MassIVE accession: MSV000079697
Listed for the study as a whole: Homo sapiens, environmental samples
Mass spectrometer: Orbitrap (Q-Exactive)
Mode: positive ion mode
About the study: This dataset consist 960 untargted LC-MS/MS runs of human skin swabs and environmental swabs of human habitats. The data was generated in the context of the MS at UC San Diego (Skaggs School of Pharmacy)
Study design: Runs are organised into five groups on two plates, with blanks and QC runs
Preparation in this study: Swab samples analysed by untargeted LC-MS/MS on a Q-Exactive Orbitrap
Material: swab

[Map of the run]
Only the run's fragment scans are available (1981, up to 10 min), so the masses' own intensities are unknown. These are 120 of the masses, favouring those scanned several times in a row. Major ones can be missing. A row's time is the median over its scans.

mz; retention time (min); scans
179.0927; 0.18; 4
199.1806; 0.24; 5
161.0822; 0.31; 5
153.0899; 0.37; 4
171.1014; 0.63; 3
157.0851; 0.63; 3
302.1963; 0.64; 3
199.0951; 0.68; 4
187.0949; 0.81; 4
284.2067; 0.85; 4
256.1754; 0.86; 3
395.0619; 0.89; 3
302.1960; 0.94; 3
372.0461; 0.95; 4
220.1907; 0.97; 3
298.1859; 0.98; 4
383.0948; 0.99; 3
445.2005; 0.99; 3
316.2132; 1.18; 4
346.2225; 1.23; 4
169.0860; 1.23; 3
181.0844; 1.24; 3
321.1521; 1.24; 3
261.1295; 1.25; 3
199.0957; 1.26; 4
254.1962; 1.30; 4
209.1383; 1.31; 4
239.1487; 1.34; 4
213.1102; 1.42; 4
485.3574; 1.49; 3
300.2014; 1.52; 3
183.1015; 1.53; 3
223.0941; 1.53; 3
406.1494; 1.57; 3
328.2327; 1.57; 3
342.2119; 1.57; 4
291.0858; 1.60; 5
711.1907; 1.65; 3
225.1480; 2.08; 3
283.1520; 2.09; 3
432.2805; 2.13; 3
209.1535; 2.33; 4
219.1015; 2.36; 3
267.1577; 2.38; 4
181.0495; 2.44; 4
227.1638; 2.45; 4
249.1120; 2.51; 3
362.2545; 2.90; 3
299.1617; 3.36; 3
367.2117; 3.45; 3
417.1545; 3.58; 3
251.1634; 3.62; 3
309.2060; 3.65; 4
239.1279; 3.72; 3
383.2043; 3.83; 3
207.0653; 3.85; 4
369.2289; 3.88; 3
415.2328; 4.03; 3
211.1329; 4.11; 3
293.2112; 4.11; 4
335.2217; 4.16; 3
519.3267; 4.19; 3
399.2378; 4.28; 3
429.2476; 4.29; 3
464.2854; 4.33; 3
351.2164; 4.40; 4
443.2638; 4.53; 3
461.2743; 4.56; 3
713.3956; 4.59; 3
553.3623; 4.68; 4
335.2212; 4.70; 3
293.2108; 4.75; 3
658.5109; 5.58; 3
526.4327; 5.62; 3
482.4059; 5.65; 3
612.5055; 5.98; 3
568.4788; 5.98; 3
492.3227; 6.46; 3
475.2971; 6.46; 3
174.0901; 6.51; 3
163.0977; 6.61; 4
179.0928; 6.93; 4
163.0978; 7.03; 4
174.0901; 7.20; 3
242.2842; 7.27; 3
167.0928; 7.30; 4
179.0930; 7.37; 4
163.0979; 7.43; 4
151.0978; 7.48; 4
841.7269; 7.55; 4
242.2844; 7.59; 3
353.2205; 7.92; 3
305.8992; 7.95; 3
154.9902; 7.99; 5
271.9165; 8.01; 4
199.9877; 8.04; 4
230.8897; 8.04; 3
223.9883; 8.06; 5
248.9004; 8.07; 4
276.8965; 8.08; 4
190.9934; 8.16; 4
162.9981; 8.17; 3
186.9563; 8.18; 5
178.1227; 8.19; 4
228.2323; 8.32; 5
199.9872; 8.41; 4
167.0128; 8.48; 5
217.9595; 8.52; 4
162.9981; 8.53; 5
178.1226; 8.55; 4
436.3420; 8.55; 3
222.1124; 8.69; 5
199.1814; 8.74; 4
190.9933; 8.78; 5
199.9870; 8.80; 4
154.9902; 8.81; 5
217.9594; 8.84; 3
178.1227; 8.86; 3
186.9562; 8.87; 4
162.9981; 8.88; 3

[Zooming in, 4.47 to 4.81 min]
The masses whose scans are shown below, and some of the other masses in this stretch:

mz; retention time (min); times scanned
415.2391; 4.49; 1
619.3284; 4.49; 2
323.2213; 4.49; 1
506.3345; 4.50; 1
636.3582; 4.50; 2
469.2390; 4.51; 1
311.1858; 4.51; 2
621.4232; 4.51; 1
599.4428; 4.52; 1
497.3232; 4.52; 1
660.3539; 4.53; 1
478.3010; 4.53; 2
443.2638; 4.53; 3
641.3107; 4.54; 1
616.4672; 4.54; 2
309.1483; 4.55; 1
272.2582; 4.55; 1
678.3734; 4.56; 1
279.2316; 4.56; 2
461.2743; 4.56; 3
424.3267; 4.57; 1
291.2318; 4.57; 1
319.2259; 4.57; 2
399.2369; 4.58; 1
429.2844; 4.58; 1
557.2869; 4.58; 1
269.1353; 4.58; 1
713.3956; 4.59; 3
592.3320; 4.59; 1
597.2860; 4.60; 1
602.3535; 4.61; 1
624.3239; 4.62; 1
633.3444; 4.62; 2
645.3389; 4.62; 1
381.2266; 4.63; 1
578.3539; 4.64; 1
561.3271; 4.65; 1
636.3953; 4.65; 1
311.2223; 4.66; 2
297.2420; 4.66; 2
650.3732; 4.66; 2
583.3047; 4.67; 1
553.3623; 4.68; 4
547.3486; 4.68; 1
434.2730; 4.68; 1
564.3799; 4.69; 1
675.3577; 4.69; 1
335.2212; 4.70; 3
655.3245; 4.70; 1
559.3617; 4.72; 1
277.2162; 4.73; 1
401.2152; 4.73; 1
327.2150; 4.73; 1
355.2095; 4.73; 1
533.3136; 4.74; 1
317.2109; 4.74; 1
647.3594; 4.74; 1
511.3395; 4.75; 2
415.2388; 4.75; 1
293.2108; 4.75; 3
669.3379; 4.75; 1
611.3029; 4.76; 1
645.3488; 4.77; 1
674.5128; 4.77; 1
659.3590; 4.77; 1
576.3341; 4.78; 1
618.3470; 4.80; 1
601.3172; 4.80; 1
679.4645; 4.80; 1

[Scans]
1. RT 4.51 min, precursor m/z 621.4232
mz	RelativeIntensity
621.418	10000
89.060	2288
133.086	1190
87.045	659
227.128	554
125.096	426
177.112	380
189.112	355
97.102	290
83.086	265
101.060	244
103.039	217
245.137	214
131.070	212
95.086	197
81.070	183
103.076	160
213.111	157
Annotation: By mass alone: 103.076 C5H11O2+, 103.039 C4H7O3+, 101.060 C5H9O2+, 97.102 C7H13+, 95.086 C7H11+, 89.060 C4H9O2+, 87.045 C4H7O2+, 83.086 C6H11+, 81.070 C6H9+. Often a marker: 89.060 (polyethylene glycol unit); isomers are possible. No confident formula. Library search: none.

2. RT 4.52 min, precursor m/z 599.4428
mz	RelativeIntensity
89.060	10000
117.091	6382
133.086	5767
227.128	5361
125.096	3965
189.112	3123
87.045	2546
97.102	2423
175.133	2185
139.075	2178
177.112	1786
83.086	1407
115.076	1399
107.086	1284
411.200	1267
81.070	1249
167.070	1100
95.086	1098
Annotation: By mass alone: 115.076 C6H11O2+, 107.086 C8H11+, 97.102 C7H13+, 95.086 C7H11+, 89.060 C4H9O2+, 87.045 C4H7O2+, 83.086 C6H11+, 81.070 C6H9+. Often a marker: 89.060 (polyethylene glycol unit); isomers are possible. No confident formula. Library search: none.

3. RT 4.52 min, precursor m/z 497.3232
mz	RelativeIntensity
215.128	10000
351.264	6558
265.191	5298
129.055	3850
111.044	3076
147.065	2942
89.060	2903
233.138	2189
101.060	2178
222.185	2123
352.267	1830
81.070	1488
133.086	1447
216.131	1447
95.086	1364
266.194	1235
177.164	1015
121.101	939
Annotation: By mass alone: 121.101 C9H13+, 111.044 C6H7O2+, 101.060 C5H9O2+, 95.086 C7H11+, 89.060 C4H9O2+, 81.070 C6H9+. Often a marker: 89.060 (polyethylene glycol unit); isomers are possible. Ranked ion formulas (unconfirmed): C26H45N2O7+ 0.10. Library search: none.

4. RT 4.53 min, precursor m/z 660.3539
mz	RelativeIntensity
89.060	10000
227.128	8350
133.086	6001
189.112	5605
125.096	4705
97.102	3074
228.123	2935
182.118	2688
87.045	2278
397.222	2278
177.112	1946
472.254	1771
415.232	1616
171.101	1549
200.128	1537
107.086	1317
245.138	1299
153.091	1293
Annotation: By mass alone: 107.086 C8H11+, 97.102 C7H13+, 89.060 C4H9O2+, 87.045 C4H7O2+. Often a marker: 89.060 (polyethylene glycol unit); isomers are possible. Ranked ion formulas (unconfirmed): C39H50NO8+ 0.35. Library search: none.

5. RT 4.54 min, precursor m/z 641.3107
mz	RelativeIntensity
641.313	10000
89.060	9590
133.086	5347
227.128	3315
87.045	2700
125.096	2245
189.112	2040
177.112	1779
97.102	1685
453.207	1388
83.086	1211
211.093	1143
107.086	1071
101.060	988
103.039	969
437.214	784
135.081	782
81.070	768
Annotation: Likely formula C30H50O13 ([M+Na]+, ion C30H50NaO13+). Another ion of the same compound would help confirm this. Confidence 0.79.
Peaks:
- 641.313: C30H50NaO13+ precursor
- 437.214: C21H34NaO8+
- 227.128: C12H19O4+
- 211.093: C9H16NaO4+
- 189.112: C9H17O4+
- 135.081: C9H11O+
- 125.096: C8H13O+
- 107.086: C8H11+
- 103.039: C4H7O3+
- 101.060: C5H9O2+
- 97.102: C7H13+
- 89.060: C4H9O2+
- 87.045: C4H7O2+
- 83.086: C6H11+
- 81.070: C6H9+

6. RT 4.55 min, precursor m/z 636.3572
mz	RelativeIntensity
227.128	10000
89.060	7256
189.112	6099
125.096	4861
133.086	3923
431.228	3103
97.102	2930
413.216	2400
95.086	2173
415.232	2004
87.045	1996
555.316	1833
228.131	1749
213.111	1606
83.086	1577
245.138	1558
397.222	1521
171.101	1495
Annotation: Tentative composition C30H54NO13+.
Peaks:
- 555.316: C29H47O10+
- 431.228: C21H35O9+
- 415.232: C21H35O8+
- 413.216: C21H33O8+
- 397.222: C21H33O7+
- 245.138: C12H21O5+
- 227.128: C12H19O4+
- 189.112: C9H17O4+
- 171.101: C9H15O3+
- 125.096: C8H13O+
- 97.102: C7H13+
- 95.086: C7H11+
- 89.060: C4H9O2+
- 87.045: C4H7O2+
- 83.086: C6H11+

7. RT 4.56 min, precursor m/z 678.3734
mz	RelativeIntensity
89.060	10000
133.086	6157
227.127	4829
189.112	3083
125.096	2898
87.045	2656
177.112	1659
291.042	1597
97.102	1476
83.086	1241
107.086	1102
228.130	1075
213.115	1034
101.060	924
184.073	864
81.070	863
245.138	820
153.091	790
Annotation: By mass alone: 107.086 C8H11+, 101.060 C5H9O2+, 97.102 C7H13+, 89.060 C4H9O2+, 87.045 C4H7O2+, 83.086 C6H11+, 81.070 C6H9+. Often a marker: 89.060 (polyethylene glycol unit); isomers are possible. No confident formula. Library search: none.

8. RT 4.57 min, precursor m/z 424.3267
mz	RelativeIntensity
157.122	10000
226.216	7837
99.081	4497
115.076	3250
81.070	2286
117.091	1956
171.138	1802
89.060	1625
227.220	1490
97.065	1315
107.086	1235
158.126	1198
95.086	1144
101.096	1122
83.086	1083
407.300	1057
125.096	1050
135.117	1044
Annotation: Tentative composition C21H46NO7+. Confidence 0.71.
Peaks:
- 407.300: C21H43O7+ loss of NH3
- 226.216: C14H28NO+
- 171.138: C10H19O2+
- 157.122: C9H17O2+
- 135.117: C10H15+
- 125.096: C8H13O+
- 117.091: C6H13O2+
- 115.076: C6H11O2+
- 107.086: C8H11+
- 101.096: C6H13O+
- 99.081: C6H11O+
- 97.065: C6H9O+
- 95.086: C7H11+
- 89.060: C4H9O2+
- 83.086: C6H11+
- 81.070: C6H9+

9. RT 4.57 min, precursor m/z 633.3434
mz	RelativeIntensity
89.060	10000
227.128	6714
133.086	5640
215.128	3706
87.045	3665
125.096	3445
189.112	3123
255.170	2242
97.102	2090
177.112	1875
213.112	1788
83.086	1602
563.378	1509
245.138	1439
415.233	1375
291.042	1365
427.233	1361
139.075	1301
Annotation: By mass alone: 97.102 C7H13+, 89.060 C4H9O2+, 87.045 C4H7O2+, 83.086 C6H11+. Often a marker: 89.060 (polyethylene glycol unit); isomers are possible. No confident formula. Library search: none.

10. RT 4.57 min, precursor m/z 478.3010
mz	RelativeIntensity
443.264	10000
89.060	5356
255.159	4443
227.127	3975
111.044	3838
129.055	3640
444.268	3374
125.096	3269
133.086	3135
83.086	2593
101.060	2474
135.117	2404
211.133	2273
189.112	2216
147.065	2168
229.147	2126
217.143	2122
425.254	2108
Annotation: Tentative composition C23H44NO9+. Confidence 0.67.
Peaks:
- 443.264: C23H39O8+ loss of H2O + NH3
- 425.254: C23H37O7+ loss of 2 H2O + NH3
- 255.159: C14H23O4+
- 229.147: C15H19NO+•
- 227.127: C12H19O4+
- 211.133: C12H19O3+
- 189.112: C9H17O4+
- 147.065: C6H11O4+
- 135.117: C10H15+
- 129.055: C6H9O3+
- 125.096: C8H13O+
- 111.044: C6H7O2+
- 101.060: C5H9O2+
- 89.060: C4H9O2+
- 83.086: C6H11+

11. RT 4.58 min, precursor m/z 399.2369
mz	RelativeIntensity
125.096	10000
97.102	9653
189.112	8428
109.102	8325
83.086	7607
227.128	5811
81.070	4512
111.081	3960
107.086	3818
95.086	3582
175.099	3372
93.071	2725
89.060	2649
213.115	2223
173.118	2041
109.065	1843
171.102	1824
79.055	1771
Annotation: Likely formula C21H34O7 ([M+H]+, ion C21H35O7+). Confidence 0.70.
Peaks:
- 227.128: C12H19O4+
- 189.112: C9H17O4+
- 173.118: C9H17O3+
- 171.102: C9H15O3+
- 125.096: C8H13O+
- 111.081: C7H11O+
- 109.102: C8H13+
- 109.065: C7H9O+
- 107.086: C8H11+
- 97.102: C7H13+
- 95.086: C7H11+
- 89.060: C4H9O2+
- 83.086: C6H11+
- 81.070: C6H9+
- 79.055: C6H7+

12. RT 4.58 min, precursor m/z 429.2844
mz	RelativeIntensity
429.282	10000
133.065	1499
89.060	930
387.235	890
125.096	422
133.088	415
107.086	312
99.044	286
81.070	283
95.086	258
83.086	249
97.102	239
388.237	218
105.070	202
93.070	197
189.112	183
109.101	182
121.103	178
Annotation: Likely formula C21H42O7 ([M+Na]+, ion C21H42NaO7+). Confidence 0.79. Likely class: Organooxygen compounds. Another ion of the same compound would help confirm this.
Peaks:
- 429.282: C21H42NaO7+ precursor
- 387.235: C18H36NaO7+ loss of C3H6
- 189.112: C9H17O4+
- 133.065: C9H9O+
- 125.096: C8H13O+
- 109.101: C8H13+
- 107.086: C8H11+
- 105.070: C8H9+
- 99.044: C5H7O2+
- 97.102: C7H13+
- 95.086: C7H11+
- 93.070: C7H9+
- 89.060: C4H9O2+
- 83.086: C6H11+
- 81.070: C6H9+

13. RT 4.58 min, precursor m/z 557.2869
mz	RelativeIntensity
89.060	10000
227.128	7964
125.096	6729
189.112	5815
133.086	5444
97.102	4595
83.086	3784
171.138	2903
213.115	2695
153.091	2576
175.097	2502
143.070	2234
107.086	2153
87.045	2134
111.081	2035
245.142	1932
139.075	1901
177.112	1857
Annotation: By mass alone: 107.086 C8H11+, 97.102 C7H13+, 89.060 C4H9O2+, 87.045 C4H7O2+, 83.086 C6H11+. Often a marker: 89.060 (polyethylene glycol unit); isomers are possible. No confident formula. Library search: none.

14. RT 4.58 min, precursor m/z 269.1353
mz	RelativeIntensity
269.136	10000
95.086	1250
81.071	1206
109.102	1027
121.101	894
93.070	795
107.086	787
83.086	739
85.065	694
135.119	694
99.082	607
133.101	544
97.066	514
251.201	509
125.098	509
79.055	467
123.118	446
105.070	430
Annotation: Tentative composition C12H22NaO5+. Confidence 0.56.
Peaks:
- 269.136: C12H22NaO5+ precursor
- 121.101: C9H13+
- 109.102: C8H13+
- 107.086: C8H11+
- 105.070: C8H9+
- 95.086: C7H11+
- 93.070: C7H9+
- 85.065: C5H9O+
- 83.086: C6H11+
- 81.071: C6H9+
- 79.055: C6H7+

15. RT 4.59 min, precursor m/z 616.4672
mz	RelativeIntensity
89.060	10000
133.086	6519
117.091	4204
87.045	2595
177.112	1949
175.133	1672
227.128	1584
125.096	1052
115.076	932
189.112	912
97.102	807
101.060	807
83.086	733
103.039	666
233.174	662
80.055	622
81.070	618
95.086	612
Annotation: Likely PPG (10), CC(O)COC(C)COC(C)COC(C)COC(C)COC(C)COC(C)COC(C)COC(C)COC(C)CO or a close isomer (C30H62O11, [M+NH4]+). Confidence 0.82.
Structure candidates for C30H62O11 [M+NH4]+, most likely first:
- 0.43 PPG (10), CC(O)COC(C)COC(C)COC(C)COC(C)COC(C)COC(C)COC(C)COC(C)COC(C)CO
- 0.05 CC(O)COC(C)COC(C)COC(C)COC(C)COCC(C)OCC(C)OCC(C)OCC(C)OCC(C)O
- 0.52 none of these
Peaks:
- 233.174: C12H25O4+
- 227.128: C12H19O4+
- 189.112: C9H17O4+
- 175.133: C9H19O3+
- 125.096: C8H13O+
- 117.091: C6H13O2+
- 115.076: C6H11O2+
- 103.039: C4H7O3+
- 101.060: C5H9O2+
- 97.102: C7H13+
- 95.086: C7H11+
- 89.060: C4H9O2+
- 87.045: C4H7O2+
- 83.086: C6H11+
- 81.070: C6H9+

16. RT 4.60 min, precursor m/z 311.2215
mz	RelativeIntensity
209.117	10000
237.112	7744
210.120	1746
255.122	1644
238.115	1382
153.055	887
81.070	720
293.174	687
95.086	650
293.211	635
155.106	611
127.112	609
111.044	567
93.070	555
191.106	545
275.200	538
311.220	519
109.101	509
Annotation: Composition C18H31O4+; not identified further. Much of the strong signal is not assigned to this ion.

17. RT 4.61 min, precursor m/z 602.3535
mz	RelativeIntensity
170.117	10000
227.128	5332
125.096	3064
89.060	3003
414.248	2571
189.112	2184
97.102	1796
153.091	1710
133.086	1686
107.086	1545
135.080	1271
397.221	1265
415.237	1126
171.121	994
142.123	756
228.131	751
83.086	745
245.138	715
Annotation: Tentative composition C30H52NO11+. Confidence 0.67.
Peaks:
- 414.248: C21H36NO7+
- 397.221: C21H33O7+
- 227.128: C12H19O4+
- 189.112: C9H17O4+
- 170.117: C9H16NO2+
- 153.091: C9H13O2+
- 142.123: C8H16NO+
- 135.080: C9H11O+
- 125.096: C8H13O+
- 107.086: C8H11+
- 97.102: C7H13+
- 89.060: C4H9O2+
- 83.086: C6H11+

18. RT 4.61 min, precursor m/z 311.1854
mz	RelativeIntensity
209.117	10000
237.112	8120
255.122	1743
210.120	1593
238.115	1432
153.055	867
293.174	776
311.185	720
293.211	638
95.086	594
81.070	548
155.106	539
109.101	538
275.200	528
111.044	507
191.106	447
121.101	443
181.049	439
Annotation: Likely formula C17H26O5 ([M+H]+, ion C17H27O5+). Confidence 0.89.
Peaks:
- 311.185: C17H27O5+ precursor
- 293.174: C17H25O4+ loss of H2O
- 255.122: C13H19O5+ loss of C4H8
- 237.112: C13H17O4+ loss of C4H10O
- 209.117: C12H17O3+
- 191.106: C12H15O2+
- 181.049: C9H9O4+
- 155.106: C9H15O2+
- 153.055: C8H9O3+
- 121.101: C9H13+
- 111.044: C6H7O2+
- 109.101: C8H13+
- 95.086: C7H11+
- 81.070: C6H9+

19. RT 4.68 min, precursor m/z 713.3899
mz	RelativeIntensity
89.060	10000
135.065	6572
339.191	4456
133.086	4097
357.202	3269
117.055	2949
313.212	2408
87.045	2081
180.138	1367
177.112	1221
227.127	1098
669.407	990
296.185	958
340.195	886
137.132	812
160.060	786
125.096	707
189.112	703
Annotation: By mass alone: 137.132 C10H17+, 117.055 C5H9O3+, 89.060 C4H9O2+, 87.045 C4H7O2+. Often a marker: 89.060 (polyethylene glycol unit); isomers are possible. No confident formula. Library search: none.

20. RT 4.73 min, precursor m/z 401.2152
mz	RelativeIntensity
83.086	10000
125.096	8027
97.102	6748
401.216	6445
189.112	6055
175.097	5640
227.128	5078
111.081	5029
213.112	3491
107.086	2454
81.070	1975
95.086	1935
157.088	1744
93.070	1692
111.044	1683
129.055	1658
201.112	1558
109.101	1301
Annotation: [M+H]+ of C20H32O8; best candidate, uncertain: (AA-BD)2 cylic, O=C1CCCCC(=O)OCCCCOC(=O)CCCCC(=O)OCCCCO1. A better scan would help confirm this. Confidence 0.67.
Structure candidates for C20H32O8 [M+H]+, most likely first:
- 0.67 (AA-BD)2 cylic, O=C1CCCCC(=O)OCCCCOC(=O)CCCCC(=O)OCCCCO1
- 0.33 none of these
Peaks:
- 401.216: C20H33O8+ precursor
- 227.128: C12H19O4+
- 213.112: C11H17O4+
- 201.112: C10H17O4+
- 189.112: C9H17O4+
- 175.097: C8H15O4+
- 129.055: C6H9O3+
- 125.096: C8H13O+
- 111.081: C7H11O+
- 111.044: C6H7O2+
- 109.101: C8H13+
- 107.086: C8H11+
- 97.102: C7H13+
- 95.086: C7H11+
- 93.070: C7H9+
- 83.086: C6H11+
- 81.070: C6H9+

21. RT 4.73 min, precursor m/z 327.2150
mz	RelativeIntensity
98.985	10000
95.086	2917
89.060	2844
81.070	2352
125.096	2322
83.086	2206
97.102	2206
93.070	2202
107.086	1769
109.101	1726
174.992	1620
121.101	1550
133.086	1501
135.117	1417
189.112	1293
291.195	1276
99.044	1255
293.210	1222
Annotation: Tentative composition C18H31O5+. Confidence 0.63.
Peaks:
- 291.195: C18H27O3+ loss of 2 H2O
- 189.112: C9H17O4+
- 135.117: C10H15+
- 125.096: C8H13O+
- 121.101: C9H13+
- 109.101: C8H13+
- 107.086: C8H11+
- 99.044: C5H7O2+
- 97.102: C7H13+
- 95.086: C7H11+
- 93.070: C7H9+
- 83.086: C6H11+
- 81.070: C6H9+

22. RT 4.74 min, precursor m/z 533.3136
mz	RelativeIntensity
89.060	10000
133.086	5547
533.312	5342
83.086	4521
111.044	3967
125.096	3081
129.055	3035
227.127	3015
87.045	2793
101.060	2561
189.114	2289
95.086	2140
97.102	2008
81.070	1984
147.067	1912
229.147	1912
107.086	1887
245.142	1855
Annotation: Tentative composition C30H45O8+. A better scan would help confirm this. Confidence 0.67.
Peaks:
- 533.312: C30H45O8+ precursor
- 227.127: C12H19O4+
- 129.055: C6H9O3+
- 125.096: C8H13O+
- 111.044: C6H7O2+
- 107.086: C8H11+
- 101.060: C5H9O2+
- 97.102: C7H13+
- 95.086: C7H11+
- 87.045: C4H7O2+
- 83.086: C6H11+
- 81.070: C6H9+

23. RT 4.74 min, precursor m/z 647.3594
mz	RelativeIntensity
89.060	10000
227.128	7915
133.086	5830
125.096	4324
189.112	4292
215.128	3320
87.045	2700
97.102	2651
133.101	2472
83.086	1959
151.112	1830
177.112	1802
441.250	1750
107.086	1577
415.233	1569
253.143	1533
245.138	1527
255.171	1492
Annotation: Tentative composition C32H55O13+. Another ion of the same compound would help confirm this. Confidence 0.52.
Peaks:
- 441.250: C23H37O8+
- 415.233: C21H35O8+
- 245.138: C12H21O5+
- 227.128: C12H19O4+
- 215.128: C11H19O4+
- 189.112: C9H17O4+
- 151.112: C10H15O+
- 125.096: C8H13O+
- 107.086: C8H11+
- 97.102: C7H13+
- 89.060: C4H9O2+
- 87.045: C4H7O2+
- 83.086: C6H11+

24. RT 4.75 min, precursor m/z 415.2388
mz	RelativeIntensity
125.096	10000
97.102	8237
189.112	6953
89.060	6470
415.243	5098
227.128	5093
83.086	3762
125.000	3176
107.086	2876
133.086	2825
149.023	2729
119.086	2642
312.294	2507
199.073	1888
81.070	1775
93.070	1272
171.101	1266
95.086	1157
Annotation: By mass alone: 119.086 C9H11+, 107.086 C8H11+, 97.102 C7H13+, 95.086 C7H11+, 93.070 C7H9+, 89.060 C4H9O2+, 83.086 C6H11+, 81.070 C6H9+. Often a marker: 89.060 (polyethylene glycol unit); isomers are possible. No confident formula. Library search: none.

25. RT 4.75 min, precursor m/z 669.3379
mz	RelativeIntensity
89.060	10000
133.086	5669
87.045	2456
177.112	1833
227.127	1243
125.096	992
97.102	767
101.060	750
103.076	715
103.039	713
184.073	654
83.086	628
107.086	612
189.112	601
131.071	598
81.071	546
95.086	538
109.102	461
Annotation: By mass alone: 107.086 C8H11+, 103.076 C5H11O2+, 103.039 C4H7O3+, 101.060 C5H9O2+, 97.102 C7H13+, 95.086 C7H11+, 89.060 C4H9O2+, 87.045 C4H7O2+, 83.086 C6H11+, 81.071 C6H9+. Often a marker: 89.060 (polyethylene glycol unit); isomers are possible. No confident formula. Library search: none.

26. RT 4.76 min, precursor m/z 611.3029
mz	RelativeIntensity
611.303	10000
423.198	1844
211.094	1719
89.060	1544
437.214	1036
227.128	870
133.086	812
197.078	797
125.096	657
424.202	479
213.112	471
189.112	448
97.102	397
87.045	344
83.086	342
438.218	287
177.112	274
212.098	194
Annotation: Tentative composition C29H48NaO12+.
Peaks:
- 611.303: C29H48NaO12+ precursor
- 437.214: C21H34NaO8+
- 423.198: C20H32NaO8+
- 227.128: C12H19O4+
- 213.112: C11H17O4+
- 211.094: C9H16NaO4+
- 197.078: C8H14NaO4+
- 189.112: C9H17O4+
- 125.096: C8H13O+
- 97.102: C7H13+
- 89.060: C4H9O2+
- 87.045: C4H7O2+
- 83.086: C6H11+

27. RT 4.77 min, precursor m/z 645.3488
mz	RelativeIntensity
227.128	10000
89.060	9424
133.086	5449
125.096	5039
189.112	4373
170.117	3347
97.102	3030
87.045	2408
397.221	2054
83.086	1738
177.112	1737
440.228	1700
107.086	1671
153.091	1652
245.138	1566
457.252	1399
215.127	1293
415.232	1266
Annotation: Tentative composition C32H53O13+. Another ion of the same compound would help confirm this. Confidence 0.67.
Peaks:
- 415.232: C21H35O8+
- 397.221: C21H33O7+
- 245.138: C12H21O5+
- 227.128: C12H19O4+
- 215.127: C11H19O4+
- 189.112: C9H17O4+
- 153.091: C9H13O2+
- 125.096: C8H13O+
- 107.086: C8H11+
- 97.102: C7H13+
- 89.060: C4H9O2+
- 87.045: C4H7O2+
- 83.086: C6H11+

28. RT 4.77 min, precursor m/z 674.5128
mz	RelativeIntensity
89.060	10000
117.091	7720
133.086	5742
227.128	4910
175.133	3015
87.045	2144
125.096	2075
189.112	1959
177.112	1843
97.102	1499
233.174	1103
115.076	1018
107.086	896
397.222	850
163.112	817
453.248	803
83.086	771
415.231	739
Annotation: By mass alone: 107.086 C8H11+, 97.102 C7H13+, 89.060 C4H9O2+, 87.045 C4H7O2+, 83.086 C6H11+. Often a marker: 89.060 (polyethylene glycol unit); isomers are possible. No confident formula. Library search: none.

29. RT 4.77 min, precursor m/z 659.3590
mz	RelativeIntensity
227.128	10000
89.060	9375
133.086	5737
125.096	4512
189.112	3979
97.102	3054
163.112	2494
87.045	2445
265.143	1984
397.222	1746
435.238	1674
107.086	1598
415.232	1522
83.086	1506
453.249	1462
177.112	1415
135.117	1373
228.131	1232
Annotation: Tentative composition C31H56NaO13+. This spectrum alone may not be enough to confirm it. Confidence 0.68.
Peaks:
- 453.249: C22H38NaO8+
- 435.238: C22H36NaO7+
- 227.128: C12H19O4+
- 189.112: C9H17O4+
- 163.112: C11H15O+
- 135.117: C10H15+
- 125.096: C8H13O+
- 107.086: C8H11+
- 97.102: C7H13+
- 89.060: C4H9O2+
- 87.045: C4H7O2+
- 83.086: C6H11+

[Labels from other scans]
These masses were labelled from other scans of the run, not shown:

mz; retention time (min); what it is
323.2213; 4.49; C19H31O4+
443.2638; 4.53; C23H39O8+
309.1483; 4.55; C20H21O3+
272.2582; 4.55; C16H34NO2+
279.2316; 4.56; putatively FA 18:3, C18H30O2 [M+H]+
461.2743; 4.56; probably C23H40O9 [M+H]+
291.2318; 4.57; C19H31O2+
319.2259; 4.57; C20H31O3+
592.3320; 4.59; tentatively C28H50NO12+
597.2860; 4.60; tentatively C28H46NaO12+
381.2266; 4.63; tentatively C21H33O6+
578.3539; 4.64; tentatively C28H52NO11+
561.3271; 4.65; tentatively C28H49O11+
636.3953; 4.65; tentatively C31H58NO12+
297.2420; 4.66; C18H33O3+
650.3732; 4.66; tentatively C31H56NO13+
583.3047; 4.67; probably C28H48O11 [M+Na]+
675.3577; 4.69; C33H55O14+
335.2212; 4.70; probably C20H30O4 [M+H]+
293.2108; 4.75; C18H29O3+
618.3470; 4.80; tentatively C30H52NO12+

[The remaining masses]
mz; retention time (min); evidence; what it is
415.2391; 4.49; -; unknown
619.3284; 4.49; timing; probably [M+H]+ of the molecule that gives 641.3107 (C30H50O13)
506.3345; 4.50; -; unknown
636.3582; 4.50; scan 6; tentatively C30H54NO13+
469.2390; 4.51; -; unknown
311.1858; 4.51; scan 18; probably C17H26O5 [M+H]+
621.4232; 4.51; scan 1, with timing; probably [M+Na]+ of the molecule that gives 616.4672 (likely PPG (10) or an isomer), usually a lab contaminant
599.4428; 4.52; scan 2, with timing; probably [M+H]+ of the molecule that gives 616.4672 (likely PPG (10) or an isomer), usually a lab contaminant
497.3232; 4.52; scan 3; unknown
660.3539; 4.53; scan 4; unknown
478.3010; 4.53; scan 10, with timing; probably [M+NH4]+ of the molecule that gives 461.2743 (C23H40O9)
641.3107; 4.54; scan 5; probably C30H50O13 [M+Na]+
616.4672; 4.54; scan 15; likely PPG (10) or an isomer, C30H62O11 [M+NH4]+, usually a lab contaminant
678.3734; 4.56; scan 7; unknown
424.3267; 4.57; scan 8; tentatively C21H46NO7+
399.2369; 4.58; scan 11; probably C21H34O7 [M+H]+
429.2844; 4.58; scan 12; probably C21H42O7 [M+Na]+
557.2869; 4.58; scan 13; unknown
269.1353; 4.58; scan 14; tentatively C12H22NaO5+
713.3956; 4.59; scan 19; unknown
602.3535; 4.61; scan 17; tentatively C30H52NO11+
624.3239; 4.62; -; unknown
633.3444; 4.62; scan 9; unknown
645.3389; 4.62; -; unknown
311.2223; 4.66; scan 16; probably C18H31O4+ (the spectrum may be mixed)
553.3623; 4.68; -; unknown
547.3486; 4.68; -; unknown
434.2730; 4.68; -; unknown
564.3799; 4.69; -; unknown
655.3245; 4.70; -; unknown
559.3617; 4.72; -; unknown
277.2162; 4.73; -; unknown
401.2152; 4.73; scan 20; tentatively (AA-BD)2 cylic, C20H32O8 [M+H]+, usually a lab contaminant
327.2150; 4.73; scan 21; tentatively C18H31O5+
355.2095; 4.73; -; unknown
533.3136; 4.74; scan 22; tentatively C30H45O8+
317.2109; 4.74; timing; probably [M+H-H2O]+ of the molecule that gives 335.2212 (C20H30O4)
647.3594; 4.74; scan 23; tentatively C32H55O13+
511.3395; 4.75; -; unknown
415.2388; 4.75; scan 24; unknown
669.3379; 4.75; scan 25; unknown
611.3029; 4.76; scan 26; tentatively C29H48NaO12+
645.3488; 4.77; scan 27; tentatively C32H53O13+
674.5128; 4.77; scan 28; unknown
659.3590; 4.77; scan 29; tentatively C31H56NaO13+
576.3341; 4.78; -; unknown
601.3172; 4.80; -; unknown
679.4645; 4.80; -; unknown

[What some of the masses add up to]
- At 4.54 min, 2 masses probably come from one molecule, C30H50O13: 641.3107 [M+Na]+ and 619.3284 [M+H]+.
- At 4.54 min, 3 masses probably come from one molecule, likely PPG (10) or an isomer (C30H62O11), usually a lab contaminant: 616.4672 [M+NH4]+, 599.4428 [M+H]+ and 621.4232 [M+Na]+.
- At 4.56 min, 2 masses probably come from one molecule, C23H40O9: 461.2743 [M+H]+ and 478.3010 [M+NH4]+.
- At 4.70 min, 2 masses probably come from one molecule, C20H30O4: 335.2212 [M+H]+ and 317.2109 [M+H-H2O]+.